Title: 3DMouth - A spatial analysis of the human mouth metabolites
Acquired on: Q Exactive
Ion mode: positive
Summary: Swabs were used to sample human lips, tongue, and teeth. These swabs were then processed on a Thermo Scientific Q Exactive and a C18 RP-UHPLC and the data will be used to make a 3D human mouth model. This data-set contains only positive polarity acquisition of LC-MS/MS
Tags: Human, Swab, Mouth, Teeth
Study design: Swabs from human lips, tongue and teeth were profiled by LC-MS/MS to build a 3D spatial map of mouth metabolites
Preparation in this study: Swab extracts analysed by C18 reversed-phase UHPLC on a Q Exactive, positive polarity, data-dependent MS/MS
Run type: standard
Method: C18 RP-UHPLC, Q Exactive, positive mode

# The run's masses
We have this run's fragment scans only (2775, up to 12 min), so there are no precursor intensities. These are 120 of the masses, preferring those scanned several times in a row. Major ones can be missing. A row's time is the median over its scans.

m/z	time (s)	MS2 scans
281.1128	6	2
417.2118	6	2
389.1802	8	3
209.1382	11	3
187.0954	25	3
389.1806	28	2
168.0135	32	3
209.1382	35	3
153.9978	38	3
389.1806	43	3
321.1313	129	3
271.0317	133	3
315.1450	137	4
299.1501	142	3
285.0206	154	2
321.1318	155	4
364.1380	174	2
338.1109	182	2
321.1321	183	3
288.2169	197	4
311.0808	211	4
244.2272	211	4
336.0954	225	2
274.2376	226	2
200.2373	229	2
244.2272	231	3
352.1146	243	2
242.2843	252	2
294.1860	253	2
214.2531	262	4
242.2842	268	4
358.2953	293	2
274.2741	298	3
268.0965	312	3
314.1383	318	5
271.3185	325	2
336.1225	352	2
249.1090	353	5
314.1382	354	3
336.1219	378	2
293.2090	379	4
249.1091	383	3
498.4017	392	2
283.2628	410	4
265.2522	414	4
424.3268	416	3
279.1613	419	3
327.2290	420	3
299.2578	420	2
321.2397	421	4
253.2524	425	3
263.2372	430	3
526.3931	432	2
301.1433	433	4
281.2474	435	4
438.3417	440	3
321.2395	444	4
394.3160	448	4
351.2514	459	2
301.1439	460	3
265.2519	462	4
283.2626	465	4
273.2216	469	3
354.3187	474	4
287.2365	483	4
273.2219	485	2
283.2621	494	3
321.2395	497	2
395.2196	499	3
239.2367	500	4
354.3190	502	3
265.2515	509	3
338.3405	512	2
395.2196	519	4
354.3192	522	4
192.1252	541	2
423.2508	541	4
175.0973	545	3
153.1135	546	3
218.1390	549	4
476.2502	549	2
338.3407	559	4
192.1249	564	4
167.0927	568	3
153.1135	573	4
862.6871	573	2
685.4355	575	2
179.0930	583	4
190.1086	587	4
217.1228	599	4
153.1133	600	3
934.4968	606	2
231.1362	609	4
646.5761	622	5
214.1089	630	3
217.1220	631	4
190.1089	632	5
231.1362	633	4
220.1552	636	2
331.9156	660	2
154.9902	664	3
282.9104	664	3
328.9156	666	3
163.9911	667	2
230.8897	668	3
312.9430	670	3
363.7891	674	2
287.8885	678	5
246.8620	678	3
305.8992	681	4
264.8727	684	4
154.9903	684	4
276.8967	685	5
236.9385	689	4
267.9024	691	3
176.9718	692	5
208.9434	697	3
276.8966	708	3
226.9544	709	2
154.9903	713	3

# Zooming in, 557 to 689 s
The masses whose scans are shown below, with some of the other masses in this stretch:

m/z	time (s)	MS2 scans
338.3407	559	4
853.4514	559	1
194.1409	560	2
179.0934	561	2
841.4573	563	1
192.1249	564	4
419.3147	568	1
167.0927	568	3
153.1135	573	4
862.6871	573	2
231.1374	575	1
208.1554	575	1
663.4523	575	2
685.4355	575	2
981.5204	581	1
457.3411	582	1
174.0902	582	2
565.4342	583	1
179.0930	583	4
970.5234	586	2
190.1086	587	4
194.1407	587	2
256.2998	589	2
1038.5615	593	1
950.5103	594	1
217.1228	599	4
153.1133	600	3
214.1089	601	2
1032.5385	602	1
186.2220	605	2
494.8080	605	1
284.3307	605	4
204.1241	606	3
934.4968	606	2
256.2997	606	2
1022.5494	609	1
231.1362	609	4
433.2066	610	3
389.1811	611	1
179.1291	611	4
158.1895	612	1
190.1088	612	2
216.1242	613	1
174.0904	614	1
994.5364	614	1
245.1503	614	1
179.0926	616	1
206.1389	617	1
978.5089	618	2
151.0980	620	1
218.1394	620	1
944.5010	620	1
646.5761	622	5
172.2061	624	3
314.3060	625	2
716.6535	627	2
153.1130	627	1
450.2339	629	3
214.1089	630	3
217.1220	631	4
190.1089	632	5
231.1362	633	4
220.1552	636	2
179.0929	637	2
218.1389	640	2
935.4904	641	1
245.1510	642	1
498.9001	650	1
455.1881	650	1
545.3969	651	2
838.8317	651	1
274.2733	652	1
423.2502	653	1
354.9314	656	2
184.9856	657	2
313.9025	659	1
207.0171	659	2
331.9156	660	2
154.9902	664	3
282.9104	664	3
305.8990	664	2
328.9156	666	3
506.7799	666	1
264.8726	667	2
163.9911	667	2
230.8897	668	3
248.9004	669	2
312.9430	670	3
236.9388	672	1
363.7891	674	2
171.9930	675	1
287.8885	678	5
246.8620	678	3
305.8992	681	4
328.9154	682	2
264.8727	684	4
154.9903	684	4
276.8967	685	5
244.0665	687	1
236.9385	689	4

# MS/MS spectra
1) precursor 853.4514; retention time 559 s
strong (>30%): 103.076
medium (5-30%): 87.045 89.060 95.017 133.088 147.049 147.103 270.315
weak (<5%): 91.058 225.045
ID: Small ions: 89.060 C4H9O2+, 87.045 C4H7O2+.

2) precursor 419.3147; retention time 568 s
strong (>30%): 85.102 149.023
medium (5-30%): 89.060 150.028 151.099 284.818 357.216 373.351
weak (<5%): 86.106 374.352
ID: Ion C26H43O4+, likely [M+H]+ of C26H42O4; structure open. Confidence 0.96.
Assigned peaks: 151.099: C6H15O4+ | 149.023: C8H5O3+ | 85.102: C6H13+
Structure candidates for C26H42O4 [M+H]+, most likely first: Diisononyl phthalate, CC(C)CCCCCCOC(=O)c1ccccc1C(=O)OCCCCCCC(C)C (0.36) | not listed (0.64)

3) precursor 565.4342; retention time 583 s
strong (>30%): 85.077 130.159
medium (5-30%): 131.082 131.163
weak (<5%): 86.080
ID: Small ions: 130.159 C8H20N+, 85.077 C4H9N2+.

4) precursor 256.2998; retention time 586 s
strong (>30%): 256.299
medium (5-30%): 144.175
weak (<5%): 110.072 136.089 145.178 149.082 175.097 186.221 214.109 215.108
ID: Tentative composition C17H38N+. Confidence 0.87. Likely class: Organonitrogen compounds. A better scan would help confirm this.
Assigned peaks: 256.299: C17H38N+ precursor | 186.221: C12H28N+ | 144.175: C9H22N+

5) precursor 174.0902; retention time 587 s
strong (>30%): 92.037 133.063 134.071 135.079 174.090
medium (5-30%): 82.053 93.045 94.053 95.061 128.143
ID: No confident match or formula.

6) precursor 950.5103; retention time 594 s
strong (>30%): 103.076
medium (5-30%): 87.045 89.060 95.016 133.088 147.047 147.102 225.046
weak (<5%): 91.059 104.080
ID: Small ions: 89.060 C4H9O2+, 87.045 C4H7O2+.

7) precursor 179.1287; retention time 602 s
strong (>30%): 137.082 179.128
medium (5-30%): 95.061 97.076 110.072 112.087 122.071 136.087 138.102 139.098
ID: Ion formula C9H15N4+; adduct and structure open. A better scan would help confirm this. Confidence 0.91.
Assigned peaks: 179.128: C9H15N4+ precursor | 139.098: C6H11N4+ | 138.102: C7H12N3+ | 137.082: C6H9N4+ | 136.087: C7H10N3+ | 122.071: C6H8N3+ | 112.087: C5H10N3+ | 110.072: C5H8N3+ | 97.076: C5H9N2+ | 95.061: C5H7N2+

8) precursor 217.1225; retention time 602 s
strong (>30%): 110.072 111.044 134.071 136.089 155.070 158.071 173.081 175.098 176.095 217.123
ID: No annotation.

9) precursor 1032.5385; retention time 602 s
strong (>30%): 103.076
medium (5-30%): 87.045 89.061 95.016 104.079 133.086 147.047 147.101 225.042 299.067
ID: Small ions: 89.061 C4H9O2+, 87.045 C4H7O2+.

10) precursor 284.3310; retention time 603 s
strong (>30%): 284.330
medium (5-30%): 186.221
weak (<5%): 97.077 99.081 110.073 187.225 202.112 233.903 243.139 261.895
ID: Tentative composition C19H42N+. A better scan would help confirm this. Confidence 0.80.
Assigned peaks: 284.330: C19H42N+ precursor | 186.221: C12H28N+

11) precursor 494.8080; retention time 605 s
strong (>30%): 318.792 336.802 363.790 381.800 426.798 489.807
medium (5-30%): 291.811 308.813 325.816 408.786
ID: Likely inorganic or metal-containing ion. Confidence 0.80.

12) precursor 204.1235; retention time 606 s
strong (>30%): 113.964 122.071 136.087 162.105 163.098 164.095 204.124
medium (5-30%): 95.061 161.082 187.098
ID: Tentative composition C10H14N5+. A better scan would help confirm this. Confidence 0.87.
Assigned peaks: 204.124: C10H14N5+ precursor | 187.098: C10H11N4+ | 164.095: C7H10N5+ | 163.098: C8H11N4+ | 162.105: C9H12N3+ | 161.082: C8H9N4+ | 136.087: C7H10N3+ | 122.071: C6H8N3+ | 95.061: C5H7N2+

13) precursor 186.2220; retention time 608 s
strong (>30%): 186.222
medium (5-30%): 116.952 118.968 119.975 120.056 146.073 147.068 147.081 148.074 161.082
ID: Tentative composition C12H28N+. Possibly formed in the source.

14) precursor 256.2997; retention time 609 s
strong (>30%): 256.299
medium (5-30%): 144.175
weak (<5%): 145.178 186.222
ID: Ion formula C17H38N+; adduct and structure open. Confidence 1.00. Likely class: Organonitrogen compounds.
Assigned peaks: 256.299: C17H38N+ precursor | 186.222: C12H28N+ | 144.175: C9H22N+

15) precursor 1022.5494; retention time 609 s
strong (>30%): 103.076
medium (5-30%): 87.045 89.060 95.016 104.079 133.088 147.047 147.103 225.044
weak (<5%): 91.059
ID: Small ions: 89.060 C4H9O2+, 87.045 C4H7O2+.

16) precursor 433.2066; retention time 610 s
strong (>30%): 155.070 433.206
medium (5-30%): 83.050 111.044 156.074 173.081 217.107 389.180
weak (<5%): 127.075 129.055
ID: Tentatively 1,4,7,14,17,20-hexaoxacyclohexacosane-8,13,21,26-tetrone, O=C1CCCCC(=O)OCCOCCOC(=O)CCCCC(=O)OCCOCCO1 (C20H32O10, [M+H]+). Confidence 0.67. Likely class: Carboxylic acids and derivatives.
Assigned peaks: 433.206: C20H33O10+ precursor | 389.180: C18H29O9+ | 217.107: C10H17O5+ | 173.081: C8H13O4+ | 155.070: C8H11O3+ | 129.055: C6H9O3+ | 127.075: C7H11O2+ | 111.044: C6H7O2+ | 83.050: C5H7O+
Structure candidates for C20H32O10 [M+H]+, most likely first: 1,4,7,14,17,20-hexaoxacyclohexacosane-8,13,21,26-tetrone, O=C1CCCCC(=O)OCCOCCOC(=O)CCCCC(=O)OCCOCCO1 (0.67) | not listed (0.33)

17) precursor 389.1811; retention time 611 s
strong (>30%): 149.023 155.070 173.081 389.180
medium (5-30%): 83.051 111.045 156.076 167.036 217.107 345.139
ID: Tentatively 1,4,7,14,17-pentaoxacyclotricosane-8,13,18,23-tetrone, O=C1CCCCC(=O)OCCOC(=O)CCCCC(=O)OCCOCCO1 (C18H28O9, [M+H]+). Confidence 0.63.
Assigned peaks: 389.180: C18H29O9+ precursor | 217.107: C10H17O5+ | 173.081: C8H13O4+ | 155.070: C8H11O3+ | 149.023: C8H5O3+ | 111.045: C6H7O2+ | 83.051: C5H7O+
Structure candidates for C18H28O9 [M+H]+, most likely first: 1,4,7,14,17-pentaoxacyclotricosane-8,13,18,23-tetrone, O=C1CCCCC(=O)OCCOC(=O)CCCCC(=O)OCCOCCO1 (0.63) | not listed (0.37)

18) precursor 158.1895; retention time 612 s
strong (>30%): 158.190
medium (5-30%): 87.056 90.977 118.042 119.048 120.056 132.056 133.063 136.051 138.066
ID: Not annotated.

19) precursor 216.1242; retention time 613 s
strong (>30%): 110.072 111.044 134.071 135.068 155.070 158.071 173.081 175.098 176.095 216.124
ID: No annotation.

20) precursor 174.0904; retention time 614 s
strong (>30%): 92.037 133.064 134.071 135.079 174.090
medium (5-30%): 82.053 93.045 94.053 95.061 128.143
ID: No confident match or formula.

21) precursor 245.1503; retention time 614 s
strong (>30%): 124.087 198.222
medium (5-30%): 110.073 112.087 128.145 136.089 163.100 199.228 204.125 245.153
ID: Tentative composition C12H17N6+. Another ion of the same compound would help confirm this.

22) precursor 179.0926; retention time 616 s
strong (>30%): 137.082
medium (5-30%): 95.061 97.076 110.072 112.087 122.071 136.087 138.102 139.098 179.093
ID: Ion C8H11N4O+, likely [M+H]+ of C8H10N4O; structure open. Confidence 0.85.
Assigned peaks: 179.093: C8H11N4O+ precursor | 137.082: C6H9N4+ | 136.087: C7H10N3+ | 122.071: C6H8N3+ | 112.087: C5H10N3+ | 110.072: C5H8N3+ | 97.076: C5H9N2+ | 95.061: C5H7N2+

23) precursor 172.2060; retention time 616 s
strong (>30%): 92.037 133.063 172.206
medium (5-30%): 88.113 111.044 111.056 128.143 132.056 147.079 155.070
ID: Tentative composition C11H26N+. The call may need more than this one scan.

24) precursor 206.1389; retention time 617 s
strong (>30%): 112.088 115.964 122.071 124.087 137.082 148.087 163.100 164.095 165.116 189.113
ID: Losses from the precursor: NH3 to 189.113.

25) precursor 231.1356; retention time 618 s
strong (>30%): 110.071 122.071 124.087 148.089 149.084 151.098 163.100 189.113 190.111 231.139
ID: Not annotated.

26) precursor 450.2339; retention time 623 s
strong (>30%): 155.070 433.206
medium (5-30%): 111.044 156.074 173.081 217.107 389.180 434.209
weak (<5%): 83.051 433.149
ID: Likely 1,4,7,14,17,20-hexaoxacyclohexacosane-8,13,21,26-tetrone, O=C1CCCCC(=O)OCCOCCOC(=O)CCCCC(=O)OCCOCCO1 (C20H32O10, [M+NH4]+). Confidence 0.74. Likely class: Carboxylic acids and derivatives.
Assigned peaks: 433.206: C20H33O10+ | 389.180: C18H29O9+ | 217.107: C10H17O5+ | 173.081: C8H13O4+ | 155.070: C8H11O3+ | 111.044: C6H7O2+ | 83.051: C5H7O+
Structure candidates for C20H32O10 [M+NH4]+, most likely first: 1,4,7,14,17,20-hexaoxacyclohexacosane-8,13,21,26-tetrone, O=C1CCCCC(=O)OCCOCCOC(=O)CCCCC(=O)OCCOCCO1 (0.74) | not listed (0.26)

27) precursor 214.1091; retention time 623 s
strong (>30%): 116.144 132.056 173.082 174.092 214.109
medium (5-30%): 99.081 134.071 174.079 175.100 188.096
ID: Tentative composition C11H12N5+. A better scan would help confirm this. Confidence 0.87.
Assigned peaks: 214.109: C11H12N5+ precursor | 188.096: C9H10N5+ | 175.100: C9H11N4+ | 174.079: C8H8N5+ | 173.082: C9H9N4+ | 134.071: C7H8N3+ | 132.056: C7H6N3+

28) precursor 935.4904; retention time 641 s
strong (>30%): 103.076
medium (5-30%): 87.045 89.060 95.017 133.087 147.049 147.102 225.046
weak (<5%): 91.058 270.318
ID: Small ions: 89.060 C4H9O2+, 87.045 C4H7O2+.

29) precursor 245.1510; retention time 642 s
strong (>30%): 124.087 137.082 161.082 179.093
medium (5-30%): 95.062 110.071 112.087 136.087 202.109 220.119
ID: Ion formula C12H17N6+; adduct and structure open. Another ion of the same compound would help confirm this. Confidence 0.98.
Assigned peaks: 202.109: C10H12N5+ | 161.082: C8H9N4+ | 137.082: C6H9N4+ | 136.087: C7H10N3+ | 124.087: C6H10N3+ | 112.087: C5H10N3+ | 110.071: C5H8N3+ | 95.062: C5H7N2+

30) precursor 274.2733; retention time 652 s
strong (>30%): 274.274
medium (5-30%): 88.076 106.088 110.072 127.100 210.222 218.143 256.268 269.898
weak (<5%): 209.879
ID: Ion formula C16H36NO2+; adduct and structure open.

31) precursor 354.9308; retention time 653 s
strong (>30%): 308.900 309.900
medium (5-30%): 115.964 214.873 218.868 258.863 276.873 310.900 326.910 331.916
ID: Likely inorganic or metal-containing ion. Confidence 0.80.

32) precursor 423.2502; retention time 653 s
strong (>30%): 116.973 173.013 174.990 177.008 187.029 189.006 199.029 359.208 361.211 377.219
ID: Unknown.

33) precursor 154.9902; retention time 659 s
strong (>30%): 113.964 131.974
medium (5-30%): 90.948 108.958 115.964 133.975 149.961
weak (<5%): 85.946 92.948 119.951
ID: Likely inorganic or metal-containing ion. Confidence 0.80.

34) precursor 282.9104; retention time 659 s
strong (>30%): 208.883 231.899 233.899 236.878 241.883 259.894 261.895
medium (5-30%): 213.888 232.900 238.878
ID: Likely inorganic or metal-containing ion. Confidence 0.80.

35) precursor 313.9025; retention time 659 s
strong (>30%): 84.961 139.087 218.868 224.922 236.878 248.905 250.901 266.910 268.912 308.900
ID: Likely inorganic or metal-containing ion. Confidence 0.80.

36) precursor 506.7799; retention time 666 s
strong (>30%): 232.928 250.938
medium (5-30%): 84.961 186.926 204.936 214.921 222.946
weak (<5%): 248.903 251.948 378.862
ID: Likely inorganic or metal-containing ion. Confidence 0.80.

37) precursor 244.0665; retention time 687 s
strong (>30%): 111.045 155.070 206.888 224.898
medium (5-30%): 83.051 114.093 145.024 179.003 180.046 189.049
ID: Small ions: 114.093 C6H12NO+, 83.051 C5H7O+.

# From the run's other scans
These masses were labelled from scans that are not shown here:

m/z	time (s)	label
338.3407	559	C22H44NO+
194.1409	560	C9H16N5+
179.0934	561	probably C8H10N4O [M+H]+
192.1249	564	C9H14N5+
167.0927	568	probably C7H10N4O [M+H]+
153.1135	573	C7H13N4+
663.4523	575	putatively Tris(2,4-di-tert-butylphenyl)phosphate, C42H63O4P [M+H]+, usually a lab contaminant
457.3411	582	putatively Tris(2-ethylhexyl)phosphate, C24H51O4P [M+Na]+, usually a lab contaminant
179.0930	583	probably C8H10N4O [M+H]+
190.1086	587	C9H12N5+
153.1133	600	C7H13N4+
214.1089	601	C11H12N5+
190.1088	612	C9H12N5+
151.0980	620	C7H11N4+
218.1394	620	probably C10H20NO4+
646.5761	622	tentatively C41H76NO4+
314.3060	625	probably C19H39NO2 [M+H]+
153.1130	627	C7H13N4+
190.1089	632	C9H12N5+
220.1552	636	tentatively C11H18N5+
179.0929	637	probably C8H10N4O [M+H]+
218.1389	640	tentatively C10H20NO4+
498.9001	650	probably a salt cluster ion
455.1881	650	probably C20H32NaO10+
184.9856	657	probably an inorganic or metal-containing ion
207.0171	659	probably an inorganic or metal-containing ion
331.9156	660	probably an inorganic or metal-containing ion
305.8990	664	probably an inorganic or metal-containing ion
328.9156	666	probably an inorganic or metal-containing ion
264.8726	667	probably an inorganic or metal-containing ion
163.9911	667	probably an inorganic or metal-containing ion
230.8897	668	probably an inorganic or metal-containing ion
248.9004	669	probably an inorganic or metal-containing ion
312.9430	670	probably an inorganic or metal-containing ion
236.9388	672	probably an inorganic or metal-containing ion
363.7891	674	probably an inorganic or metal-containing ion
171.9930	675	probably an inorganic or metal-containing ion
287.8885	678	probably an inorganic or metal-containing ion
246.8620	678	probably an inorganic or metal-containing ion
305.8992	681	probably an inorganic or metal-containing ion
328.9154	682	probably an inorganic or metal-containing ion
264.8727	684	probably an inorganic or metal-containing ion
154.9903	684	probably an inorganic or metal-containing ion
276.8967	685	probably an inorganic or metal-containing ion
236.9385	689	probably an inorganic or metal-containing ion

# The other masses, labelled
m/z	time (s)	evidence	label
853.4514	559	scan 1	unlabelled
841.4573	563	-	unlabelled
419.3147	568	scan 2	probably C26H42O4 [M+H]+
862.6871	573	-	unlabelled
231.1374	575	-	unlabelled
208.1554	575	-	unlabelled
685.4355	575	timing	probably [M+Na]+ of the molecule that gives 663.4523 (putatively Tris(2,4-di-tert-butylphenyl)phosphate), usually a lab contaminant
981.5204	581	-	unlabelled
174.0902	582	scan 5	unlabelled
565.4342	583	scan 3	unlabelled
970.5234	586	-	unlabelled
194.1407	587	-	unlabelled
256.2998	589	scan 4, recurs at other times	tentatively C17H38N+ (perhaps background, or a peak's tail)
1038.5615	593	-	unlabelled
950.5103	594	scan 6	unlabelled
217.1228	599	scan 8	unlabelled
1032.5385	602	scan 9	unlabelled
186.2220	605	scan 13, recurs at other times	tentatively C12H28N+ (perhaps background, or a peak's tail)
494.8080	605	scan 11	probably an inorganic or metal-containing ion
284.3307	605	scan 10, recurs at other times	tentatively C19H42N+ (perhaps background, or a peak's tail)
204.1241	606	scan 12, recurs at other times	tentatively C10H14N5+ (perhaps background, or a peak's tail)
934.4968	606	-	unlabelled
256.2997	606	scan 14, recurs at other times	C17H38N+ (perhaps background, or a peak's tail)
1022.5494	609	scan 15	unlabelled
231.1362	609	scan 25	unlabelled
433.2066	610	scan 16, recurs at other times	tentatively 1,4,7,14,17,20-hexaoxacyclohexacosane-8,13,21,26-tetrone, C20H32O10 [M+H]+, usually a lab contaminant (perhaps background, or a peak's tail)
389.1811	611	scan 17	tentatively 1,4,7,14,17-pentaoxacyclotricosane-8,13,18,23-tetrone, C18H28O9 [M+H]+, usually a lab contaminant
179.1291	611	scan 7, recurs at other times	probably C9H15N4+ (perhaps background, or a peak's tail)
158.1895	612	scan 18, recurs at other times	unlabelled (perhaps background, or a peak's tail)
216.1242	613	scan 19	unlabelled
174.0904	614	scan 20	unlabelled
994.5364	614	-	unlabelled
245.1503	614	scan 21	tentatively C12H17N6+
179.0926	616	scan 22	probably C8H10N4O [M+H]+
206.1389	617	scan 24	unlabelled
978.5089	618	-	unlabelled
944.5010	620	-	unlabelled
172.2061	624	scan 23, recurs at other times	tentatively C11H26N+ (perhaps background, or a peak's tail)
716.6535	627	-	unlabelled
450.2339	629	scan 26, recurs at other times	likely 1,4,7,14,17,20-hexaoxacyclohexacosane-8,13,21,26-tetrone, C20H32O10 [M+NH4]+, usually a lab contaminant (perhaps background, or a peak's tail)
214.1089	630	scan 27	tentatively C11H12N5+
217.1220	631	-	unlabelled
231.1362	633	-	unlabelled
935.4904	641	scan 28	unlabelled
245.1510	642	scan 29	probably C12H17N6+
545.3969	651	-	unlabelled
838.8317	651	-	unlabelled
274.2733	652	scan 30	probably C16H36NO2+
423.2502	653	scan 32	unlabelled
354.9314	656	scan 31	probably an inorganic or metal-containing ion
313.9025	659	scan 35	probably an inorganic or metal-containing ion
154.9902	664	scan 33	probably an inorganic or metal-containing ion
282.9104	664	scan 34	probably an inorganic or metal-containing ion
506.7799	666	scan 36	probably an inorganic or metal-containing ion
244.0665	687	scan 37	unlabelled

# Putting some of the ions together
- At 575 s, 2 masses probably come from one molecule, putatively Tris(2,4-di-tert-butylphenyl)phosphate (C42H63O4P), usually a lab contaminant: 663.4523 [M+H]+ and 685.4355 [M+Na]+.